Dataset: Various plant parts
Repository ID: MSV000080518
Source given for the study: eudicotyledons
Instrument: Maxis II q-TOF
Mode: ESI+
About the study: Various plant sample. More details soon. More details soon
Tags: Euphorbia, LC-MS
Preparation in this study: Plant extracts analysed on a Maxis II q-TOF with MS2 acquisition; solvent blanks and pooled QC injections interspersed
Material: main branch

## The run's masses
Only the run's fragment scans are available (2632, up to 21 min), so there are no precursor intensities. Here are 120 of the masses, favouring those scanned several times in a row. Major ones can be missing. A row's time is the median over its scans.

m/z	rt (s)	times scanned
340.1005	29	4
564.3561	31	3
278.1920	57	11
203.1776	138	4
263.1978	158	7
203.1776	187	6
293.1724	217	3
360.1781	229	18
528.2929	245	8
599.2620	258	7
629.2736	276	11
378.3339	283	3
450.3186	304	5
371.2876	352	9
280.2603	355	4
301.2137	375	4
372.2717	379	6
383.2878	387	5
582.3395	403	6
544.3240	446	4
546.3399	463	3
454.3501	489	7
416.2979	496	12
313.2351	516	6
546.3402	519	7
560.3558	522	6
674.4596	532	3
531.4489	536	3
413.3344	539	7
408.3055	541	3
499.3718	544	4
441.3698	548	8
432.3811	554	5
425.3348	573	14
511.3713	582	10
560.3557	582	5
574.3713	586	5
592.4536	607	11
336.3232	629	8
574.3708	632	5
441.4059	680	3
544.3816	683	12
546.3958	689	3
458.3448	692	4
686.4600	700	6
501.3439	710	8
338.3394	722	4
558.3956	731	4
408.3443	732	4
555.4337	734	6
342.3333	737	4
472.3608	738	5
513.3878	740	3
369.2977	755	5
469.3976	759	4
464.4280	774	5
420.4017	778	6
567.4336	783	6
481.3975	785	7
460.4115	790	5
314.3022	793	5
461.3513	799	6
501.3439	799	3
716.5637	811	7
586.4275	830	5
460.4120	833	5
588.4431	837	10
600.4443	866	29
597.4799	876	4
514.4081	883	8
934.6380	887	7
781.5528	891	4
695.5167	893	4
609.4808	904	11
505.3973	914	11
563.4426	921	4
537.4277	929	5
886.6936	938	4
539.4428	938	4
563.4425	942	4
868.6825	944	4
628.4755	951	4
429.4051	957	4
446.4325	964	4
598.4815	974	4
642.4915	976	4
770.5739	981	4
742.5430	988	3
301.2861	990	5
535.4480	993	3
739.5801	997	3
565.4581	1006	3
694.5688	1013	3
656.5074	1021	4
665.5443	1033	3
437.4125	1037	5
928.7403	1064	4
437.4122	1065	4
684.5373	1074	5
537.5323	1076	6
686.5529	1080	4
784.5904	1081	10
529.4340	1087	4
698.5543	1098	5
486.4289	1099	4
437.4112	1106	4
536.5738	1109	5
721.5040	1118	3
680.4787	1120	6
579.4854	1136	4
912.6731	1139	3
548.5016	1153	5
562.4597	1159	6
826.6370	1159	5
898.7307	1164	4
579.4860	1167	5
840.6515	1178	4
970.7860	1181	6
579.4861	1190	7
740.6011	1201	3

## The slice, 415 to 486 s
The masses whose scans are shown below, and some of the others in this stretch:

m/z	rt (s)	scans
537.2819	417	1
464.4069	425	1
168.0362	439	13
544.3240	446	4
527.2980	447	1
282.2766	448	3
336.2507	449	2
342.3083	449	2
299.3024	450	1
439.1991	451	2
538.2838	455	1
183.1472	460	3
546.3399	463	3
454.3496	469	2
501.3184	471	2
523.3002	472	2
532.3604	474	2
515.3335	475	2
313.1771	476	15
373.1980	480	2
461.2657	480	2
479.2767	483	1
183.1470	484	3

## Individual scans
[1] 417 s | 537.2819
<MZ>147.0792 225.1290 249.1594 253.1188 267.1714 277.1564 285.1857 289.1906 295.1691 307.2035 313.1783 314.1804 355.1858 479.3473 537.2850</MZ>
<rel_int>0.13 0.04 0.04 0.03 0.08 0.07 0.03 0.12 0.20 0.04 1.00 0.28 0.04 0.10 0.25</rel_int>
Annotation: C32H41O7+; most likely C32H40O7 as [M+H]+. No structure assigned. Confidence 0.76.
Peaks:
- m/z 537.2850 precursor
- m/z 355.1858 C22H27O4+
- m/z 313.1783 C20H25O3+
- m/z 307.2035 C22H27O+
- m/z 295.1691 C20H23O2+
- m/z 277.1564 C20H21O+
- m/z 267.1714 C19H23O+
- m/z 147.0792 C10H11O+

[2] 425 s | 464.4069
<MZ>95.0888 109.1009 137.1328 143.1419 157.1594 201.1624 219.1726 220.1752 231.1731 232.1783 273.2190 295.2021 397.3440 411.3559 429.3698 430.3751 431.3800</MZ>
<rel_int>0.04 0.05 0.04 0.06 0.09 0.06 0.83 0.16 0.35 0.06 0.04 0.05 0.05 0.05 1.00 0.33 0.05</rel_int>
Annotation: Mass differences fit H2O + NH3 to 429.3698. Candidate ion formulas, none certain: C29H54NO3+, score 0.39.

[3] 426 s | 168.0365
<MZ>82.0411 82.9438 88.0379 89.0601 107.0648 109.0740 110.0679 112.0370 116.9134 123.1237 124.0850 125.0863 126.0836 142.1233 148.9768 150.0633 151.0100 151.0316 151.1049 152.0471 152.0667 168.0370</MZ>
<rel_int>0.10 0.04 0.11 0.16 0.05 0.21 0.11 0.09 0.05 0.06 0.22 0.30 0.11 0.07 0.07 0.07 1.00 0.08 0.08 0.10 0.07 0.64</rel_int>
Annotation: Mass differences fit NH3 to 151.0100. Low-mass fragments fit 88.0379 C3H6NO2+. Candidate ion formulas, none certain: C4H7N3NaO3+, score 0.13.

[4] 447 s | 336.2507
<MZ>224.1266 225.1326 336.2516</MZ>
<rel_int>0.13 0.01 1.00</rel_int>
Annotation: Ion formula C20H34NO3+; adduct and structure open. Confidence 0.99.
Peaks:
- m/z 336.2516 precursor
- m/z 224.1266 C12H18NO3+

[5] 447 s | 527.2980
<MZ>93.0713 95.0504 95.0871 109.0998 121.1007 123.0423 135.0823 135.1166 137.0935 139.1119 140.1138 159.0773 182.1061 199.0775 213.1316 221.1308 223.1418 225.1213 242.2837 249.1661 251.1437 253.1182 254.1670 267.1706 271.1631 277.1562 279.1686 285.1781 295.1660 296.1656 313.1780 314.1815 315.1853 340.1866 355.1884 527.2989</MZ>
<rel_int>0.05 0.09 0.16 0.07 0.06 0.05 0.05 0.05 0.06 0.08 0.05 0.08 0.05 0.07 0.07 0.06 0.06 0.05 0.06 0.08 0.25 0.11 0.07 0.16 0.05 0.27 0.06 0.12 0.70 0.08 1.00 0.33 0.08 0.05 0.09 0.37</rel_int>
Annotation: Ion formula C31H43O7+; adduct and structure open. This ion alone may not settle the call. Confidence 0.95.
Peaks:
- m/z 527.2989 precursor
- m/z 355.1884 C22H27O4+
- m/z 313.1780 C20H25O3+
- m/z 295.1660 C20H23O2+
- m/z 277.1562 C20H21O+
- m/z 267.1706 C19H23O+
- m/z 251.1437 C18H19O+
- m/z 249.1661 C19H21+
- m/z 221.1308 C17H17+
- m/z 139.1119 C9H15O+
- m/z 135.1166 C10H15+
- m/z 123.0423 C7H7O2+
- m/z 121.1007 C9H13+
- m/z 109.0998 C8H13+
- m/z 95.0871 C7H11+
- m/z 95.0504 C6H7O+
- m/z 93.0713 C7H9+

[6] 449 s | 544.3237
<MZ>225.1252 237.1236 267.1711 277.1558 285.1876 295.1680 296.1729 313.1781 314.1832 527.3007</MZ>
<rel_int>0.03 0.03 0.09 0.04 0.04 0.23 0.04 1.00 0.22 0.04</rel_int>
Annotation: C31H46NO7+; most likely C31H42O7 as [M+NH4]+. No structure assigned. Confidence 0.94. Class: Prenol lipids.
Peaks:
- m/z 527.3007 C31H43O7+ (NH3 lost)
- m/z 313.1781 C20H25O3+
- m/z 295.1680 C20H23O2+
- m/z 285.1876 C19H25O2+
- m/z 267.1711 C19H23O+

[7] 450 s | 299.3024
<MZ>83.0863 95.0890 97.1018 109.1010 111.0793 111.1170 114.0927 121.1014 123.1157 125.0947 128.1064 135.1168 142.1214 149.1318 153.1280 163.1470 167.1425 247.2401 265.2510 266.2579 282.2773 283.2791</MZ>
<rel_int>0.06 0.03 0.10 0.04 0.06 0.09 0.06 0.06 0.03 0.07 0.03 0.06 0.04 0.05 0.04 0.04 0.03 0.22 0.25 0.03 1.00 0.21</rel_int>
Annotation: Ion formula C18H39N2O+; adduct and structure open. Confidence 0.94.
Peaks:
- m/z 282.2773 C18H36NO+ (NH3 lost)
- m/z 163.1470 C12H19+
- m/z 149.1318 C11H17+
- m/z 142.1214 C8H16NO+
- m/z 135.1168 C10H15+
- m/z 125.0947 C8H13O+
- m/z 121.1014 C9H13+
- m/z 114.0927 C6H12NO+
- m/z 111.1170 C8H15+
- m/z 111.0793 C7H11O+
- m/z 97.1018 C7H13+
- m/z 83.0863 C6H11+

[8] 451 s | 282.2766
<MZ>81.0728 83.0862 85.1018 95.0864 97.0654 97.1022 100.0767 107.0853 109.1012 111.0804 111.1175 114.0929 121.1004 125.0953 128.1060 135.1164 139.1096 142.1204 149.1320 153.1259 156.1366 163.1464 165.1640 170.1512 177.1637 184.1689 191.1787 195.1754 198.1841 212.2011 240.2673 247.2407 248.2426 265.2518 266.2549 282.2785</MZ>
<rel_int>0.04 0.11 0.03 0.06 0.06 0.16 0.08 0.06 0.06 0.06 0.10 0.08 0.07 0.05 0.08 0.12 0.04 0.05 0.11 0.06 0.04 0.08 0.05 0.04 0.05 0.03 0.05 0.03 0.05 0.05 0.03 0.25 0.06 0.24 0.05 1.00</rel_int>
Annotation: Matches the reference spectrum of FA 18:1 amide: C18H35NO, ion [M+H]+. The chain is known only by its carbons and double bonds. Class: fatty acid amide.
Peaks:
- m/z 282.2785 precursor
- m/z 265.2518 C18H33O+ (NH3 lost)
- m/z 247.2407 C18H31+ (H2O + NH3 lost)
- m/z 212.2011 C13H26NO+ (C5H10 lost)
- m/z 198.1841 C12H24NO+ (C6H12 lost)
- m/z 195.1754 C13H23O+ (C5H13N lost)
- m/z 184.1689 C11H22NO+ (C7H14 lost)
- m/z 165.1640 C12H21+
- m/z 156.1366 C9H18NO+
- m/z 153.1259 C10H17O+
- m/z 149.1320 C11H17+
- m/z 142.1204 C8H16NO+
- m/z 139.1096 C9H15O+
- m/z 135.1164 C10H15+
- m/z 128.1060 C7H14NO+
- m/z 125.0953 C8H13O+
- m/z 121.1004 C9H13+
- m/z 114.0929 C6H12NO+
- m/z 111.1175 C8H15+
- m/z 111.0804 C7H11O+
- m/z 109.1012 C8H13+
- m/z 107.0853 C8H11+
- m/z 100.0767 C5H10NO+
- m/z 97.1022 C7H13+
- m/z 97.0654 C6H9O+
- m/z 95.0864 C7H11+
- m/z 85.1018 C6H13+
- m/z 83.0862 C6H11+

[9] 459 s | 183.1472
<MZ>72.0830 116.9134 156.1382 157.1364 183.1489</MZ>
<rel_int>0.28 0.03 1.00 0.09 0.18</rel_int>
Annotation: C10H19N2O+; most likely C10H18N2O as [M+H]+. No structure assigned. This scan alone may not settle the call. Confidence 0.81.
Candidates, with the chance of each:
- N-(1-cyano-2-methylpropyl)-3-methylbutanamide, CC(C)CC(=O)NC(C#N)C(C)C as [M+H]+: 0.07
- Valrocemide, CCCC(CCC)C(=O)NCC(N)=O as [M+H-H2O]+: 0.03
- N-(1-cyano-2-methylpropyl)-2,2-dimethylpropanamide, CC(C)C(C#N)NC(=O)C(C)(C)C as [M+H]+: 0.03
- other: 0.87
Peaks:
- m/z 183.1489 precursor
- m/z 156.1382 C9H18NO+ (HCN lost)

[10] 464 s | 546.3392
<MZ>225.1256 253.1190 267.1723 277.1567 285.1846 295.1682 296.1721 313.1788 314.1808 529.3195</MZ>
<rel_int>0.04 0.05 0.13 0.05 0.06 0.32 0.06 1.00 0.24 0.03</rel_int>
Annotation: C31H48NO7+; most likely C31H44O7 as [M+NH4]+. No structure assigned. Confidence 0.91. Class: Prenol lipids.
Peaks:
- m/z 313.1788 C20H25O3+
- m/z 295.1682 C20H23O2+
- m/z 285.1846 C19H25O2+
- m/z 277.1567 C20H21O+
- m/z 267.1723 C19H23O+
- m/z 253.1190 C17H17O2+
- m/z 225.1256 C16H17O+

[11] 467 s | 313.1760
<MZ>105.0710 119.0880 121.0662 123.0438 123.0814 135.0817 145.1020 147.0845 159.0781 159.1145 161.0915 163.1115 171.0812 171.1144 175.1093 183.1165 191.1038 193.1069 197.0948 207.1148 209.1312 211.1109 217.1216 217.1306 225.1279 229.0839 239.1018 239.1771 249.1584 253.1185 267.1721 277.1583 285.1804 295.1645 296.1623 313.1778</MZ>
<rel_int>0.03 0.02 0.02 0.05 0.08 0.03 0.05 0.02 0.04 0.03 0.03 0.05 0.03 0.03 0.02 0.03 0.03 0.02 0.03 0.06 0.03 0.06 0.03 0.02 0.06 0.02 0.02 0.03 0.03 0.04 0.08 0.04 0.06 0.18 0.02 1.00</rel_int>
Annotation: Best ion formula, uncertain: C20H25O3+. This scan alone may not settle the call. Confidence 0.81.
Peaks:
- m/z 313.1778 precursor
- m/z 277.1583 C20H21O+ (2 H2O lost)
- m/z 267.1721 C19H23O+ (CH2O2 lost)
- m/z 239.1771 C18H23+ (C2H2O3 lost)
- m/z 229.0839 C14H13O3+ (C6H12 lost)
- m/z 225.1279 C16H17O+ (C4H8O2 lost)
- m/z 217.1216 C14H17O2+ (C6H8O lost)
- m/z 211.1109 C15H15O+
- m/z 209.1312 C16H17+
- m/z 207.1148 C16H15+
- m/z 197.0948 C14H13O+
- m/z 183.1165 C14H15+
- m/z 175.1093 C12H15O+
- m/z 171.1144 C13H15+
- m/z 171.0812 C12H11O+
- m/z 163.1115 C11H15O+
- m/z 145.1020 C11H13+
- m/z 135.0817 C9H11O+
- m/z 123.0814 C8H11O+
- m/z 123.0438 C7H7O2+
- m/z 121.0662 C8H9O+
- m/z 105.0710 C8H9+

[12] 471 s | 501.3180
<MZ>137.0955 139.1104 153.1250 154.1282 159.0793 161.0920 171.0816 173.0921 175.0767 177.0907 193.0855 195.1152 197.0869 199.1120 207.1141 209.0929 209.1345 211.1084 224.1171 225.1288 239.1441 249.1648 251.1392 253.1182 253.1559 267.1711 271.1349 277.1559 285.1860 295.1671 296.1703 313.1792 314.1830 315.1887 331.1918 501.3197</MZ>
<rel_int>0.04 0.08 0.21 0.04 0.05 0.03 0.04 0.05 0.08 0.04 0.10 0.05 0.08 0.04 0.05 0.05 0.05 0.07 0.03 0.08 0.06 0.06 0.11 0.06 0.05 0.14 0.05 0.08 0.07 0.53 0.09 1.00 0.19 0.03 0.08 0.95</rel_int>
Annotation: Best ion formula, uncertain: C30H45O6+. This scan alone may not settle the call. Confidence 0.72.
Peaks:
- m/z 501.3197 precursor
- m/z 331.1918 C20H27O4+
- m/z 313.1792 C20H25O3+
- m/z 295.1671 C20H23O2+
- m/z 285.1860 C19H25O2+
- m/z 271.1349 C17H19O3+
- m/z 267.1711 C19H23O+
- m/z 253.1559 C18H21O+
- m/z 249.1648 C19H21+
- m/z 239.1441 C17H19O+
- m/z 225.1288 C16H17O+
- m/z 209.1345 C16H17+
- m/z 207.1141 C16H15+
- m/z 199.1120 C14H15O+
- m/z 195.1152 C15H15+
- m/z 193.0855 C11H13O3+
- m/z 177.0907 C11H13O2+
- m/z 175.0767 C11H11O2+
- m/z 171.0816 C12H11O+
- m/z 159.0793 C11H11O+
- m/z 139.1104 C9H15O+

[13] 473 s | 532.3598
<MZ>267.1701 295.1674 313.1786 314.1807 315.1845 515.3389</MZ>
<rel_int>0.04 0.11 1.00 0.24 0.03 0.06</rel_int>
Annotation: C31H50NO6+; most likely C31H46O6 as [M+NH4]+. No structure assigned. Confidence 0.75.
Peaks:
- m/z 515.3389 C31H47O6+ (NH3 lost)
- m/z 313.1786 C20H25O3+

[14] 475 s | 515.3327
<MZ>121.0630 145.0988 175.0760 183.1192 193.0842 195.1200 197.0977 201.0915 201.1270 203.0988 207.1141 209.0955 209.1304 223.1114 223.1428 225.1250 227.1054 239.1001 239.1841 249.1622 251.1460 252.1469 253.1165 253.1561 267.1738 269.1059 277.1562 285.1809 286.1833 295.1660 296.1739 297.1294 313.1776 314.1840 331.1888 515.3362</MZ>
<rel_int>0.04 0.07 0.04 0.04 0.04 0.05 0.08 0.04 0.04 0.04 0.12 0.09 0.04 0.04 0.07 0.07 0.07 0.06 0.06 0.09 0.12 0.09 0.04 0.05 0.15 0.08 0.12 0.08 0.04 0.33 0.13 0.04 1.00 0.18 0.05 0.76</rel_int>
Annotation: Appears at about the same time as scan 13, and the two masses fit one molecule, C31H46O6, as [M+NH4]+ there and [M+H]+ here. So this ion is probably C31H47O6+.
Peaks:
- m/z 515.3362 precursor
- m/z 331.1888 C20H27O4+
- m/z 313.1776 C20H25O3+
- m/z 295.1660 C20H23O2+
- m/z 277.1562 C20H21O+
- m/z 267.1738 C19H23O+
- m/z 253.1561 C18H21O+
- m/z 251.1460 C11H23O6+
- m/z 249.1622 C19H21+
- m/z 227.1054 C15H15O2+
- m/z 225.1250 C16H17O+
- m/z 223.1114 C16H15O+
- m/z 209.0955 C15H13O+
- m/z 207.1141 C16H15+
- m/z 201.1270 C14H17O+
- m/z 201.0915 C13H13O2+
- m/z 197.0977 C14H13O+
- m/z 195.1200 C8H19O5+
- m/z 193.0842 C11H13O3+
- m/z 175.0760 C11H11O2+
- m/z 121.0630 C8H9O+

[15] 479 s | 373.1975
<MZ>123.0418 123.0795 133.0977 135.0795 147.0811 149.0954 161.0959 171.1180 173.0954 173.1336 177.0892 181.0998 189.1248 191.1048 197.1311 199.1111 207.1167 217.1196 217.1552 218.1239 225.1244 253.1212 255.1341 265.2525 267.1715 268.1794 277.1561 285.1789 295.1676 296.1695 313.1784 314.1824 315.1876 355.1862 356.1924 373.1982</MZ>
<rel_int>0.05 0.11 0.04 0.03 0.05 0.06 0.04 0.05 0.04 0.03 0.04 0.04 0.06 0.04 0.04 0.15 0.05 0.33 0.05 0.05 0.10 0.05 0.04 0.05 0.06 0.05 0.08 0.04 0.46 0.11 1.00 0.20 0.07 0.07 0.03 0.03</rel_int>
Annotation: Best ion formula, uncertain: C22H29O5+. Confidence 0.55.
Peaks:
- m/z 373.1982 precursor
- m/z 355.1862 C22H27O4+ (H2O lost)
- m/z 313.1784 C20H25O3+ (C2H4O2 lost)
- m/z 295.1676 C20H23O2+ (C2H6O3 lost)
- m/z 277.1561 C20H21O+
- m/z 267.1715 C19H23O+
- m/z 253.1212 C17H17O2+
- m/z 225.1244 C16H17O+
- m/z 217.1196 C14H17O2+
- m/z 207.1167 C16H15+
- m/z 199.1111 C14H15O+
- m/z 197.1311 C15H17+
- m/z 191.1048 C12H15O2+
- m/z 189.1248 C13H17O+
- m/z 181.0998 C14H13+
- m/z 173.0954 C12H13O+
- m/z 171.1180 C13H15+
- m/z 149.0954 C10H13O+
- m/z 147.0811 C10H11O+
- m/z 123.0795 C8H11O+

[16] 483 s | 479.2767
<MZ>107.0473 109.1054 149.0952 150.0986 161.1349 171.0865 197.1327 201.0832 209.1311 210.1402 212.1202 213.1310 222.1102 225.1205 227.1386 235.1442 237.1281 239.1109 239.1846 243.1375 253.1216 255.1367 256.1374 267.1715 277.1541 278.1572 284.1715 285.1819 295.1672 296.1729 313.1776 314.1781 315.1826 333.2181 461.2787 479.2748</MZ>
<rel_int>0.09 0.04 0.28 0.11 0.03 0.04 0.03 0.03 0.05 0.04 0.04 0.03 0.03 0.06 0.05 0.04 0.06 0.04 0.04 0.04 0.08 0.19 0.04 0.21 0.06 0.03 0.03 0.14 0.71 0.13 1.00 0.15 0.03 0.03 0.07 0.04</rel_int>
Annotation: Best ion formula, uncertain: C30H39O5+. This scan alone may not settle the call. Confidence 0.72.
Peaks:
- m/z 479.2748 precursor
- m/z 313.1776 C20H25O3+
- m/z 295.1672 C20H23O2+
- m/z 285.1819 C19H25O2+
- m/z 267.1715 C19H23O+
- m/z 255.1367 C17H19O2+
- m/z 253.1216 C17H17O2+
- m/z 243.1375 C16H19O2+
- m/z 237.1281 C17H17O+
- m/z 209.1311 C16H17+
- m/z 149.0952 C10H13O+
- m/z 107.0473 C7H7O+

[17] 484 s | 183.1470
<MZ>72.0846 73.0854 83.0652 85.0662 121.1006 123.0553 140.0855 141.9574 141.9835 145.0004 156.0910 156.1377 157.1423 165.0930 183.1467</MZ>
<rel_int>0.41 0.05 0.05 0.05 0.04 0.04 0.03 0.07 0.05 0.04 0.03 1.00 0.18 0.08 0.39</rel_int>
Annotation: C10H19N2O+; most likely C10H18N2O as [M+H]+. No structure assigned. This scan alone may not settle the call. Confidence 0.85.
Candidates, with the chance of each:
- N-(1-cyano-2-methylpropyl)-3-methylbutanamide, CC(C)CC(=O)NC(C#N)C(C)C as [M+H]+: 0.07
- Valrocemide, CCCC(CCC)C(=O)NCC(N)=O as [M+H-H2O]+: 0.03
- N-(1-cyano-2-methylpropyl)-2,2-dimethylpropanamide, CC(C)C(C#N)NC(=O)C(C)(C)C as [M+H]+: 0.03
- other: 0.87
Peaks:
- m/z 183.1467 precursor
- m/z 156.1377 C9H18NO+ (HCN lost)
- m/z 85.0662 C5H9O+ (C5H10N2 lost)

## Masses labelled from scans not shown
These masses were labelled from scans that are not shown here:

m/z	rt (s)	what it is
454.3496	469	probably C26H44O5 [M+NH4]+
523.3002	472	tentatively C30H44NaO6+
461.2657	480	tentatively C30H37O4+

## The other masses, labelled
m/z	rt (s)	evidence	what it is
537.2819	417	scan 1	probably C32H40O7 [M+H]+
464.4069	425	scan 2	no label
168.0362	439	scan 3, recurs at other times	no label (perhaps background, or a peak's tail)
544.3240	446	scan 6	probably C31H42O7 [M+NH4]+
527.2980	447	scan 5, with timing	probably [M+H]+ of the molecule that gives 544.3240 (C31H42O7)
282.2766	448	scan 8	putatively FA 18:1 amide, C18H35NO [M+H]+, usually a lab contaminant
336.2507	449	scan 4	C20H34NO3+
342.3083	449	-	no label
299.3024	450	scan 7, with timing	probably [M+NH4]+ of the molecule that gives 282.2766 (putatively FA 18:1 amide), usually a lab contaminant
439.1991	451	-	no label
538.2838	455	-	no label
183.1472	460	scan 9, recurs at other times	probably C10H18N2O [M+H]+ (perhaps background, or a peak's tail)
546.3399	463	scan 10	probably C31H44O7 [M+NH4]+
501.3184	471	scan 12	tentatively C30H45O6+
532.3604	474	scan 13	probably C31H46O6 [M+NH4]+
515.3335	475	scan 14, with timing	probably [M+H]+ of the molecule that gives 532.3604 (C31H46O6)
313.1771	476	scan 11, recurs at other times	tentatively C20H25O3+ (perhaps background, or a peak's tail)
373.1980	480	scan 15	tentatively C22H29O5+
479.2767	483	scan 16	tentatively C30H39O5+
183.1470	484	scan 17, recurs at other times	probably C10H18N2O [M+H]+ (perhaps background, or a peak's tail)

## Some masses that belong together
- At 446 s, 2 masses probably come from one molecule, C31H42O7: 544.3240 [M+NH4]+ and 527.2980 [M+H]+.
- At 448 s, 2 masses probably come from one molecule, putatively FA 18:1 amide (C18H35NO), usually a lab contaminant: 282.2766 [M+H]+ and 299.3024 [M+NH4]+.
- At 474 s, 2 masses probably come from one molecule, C31H46O6: 532.3604 [M+NH4]+ and 515.3335 [M+H]+.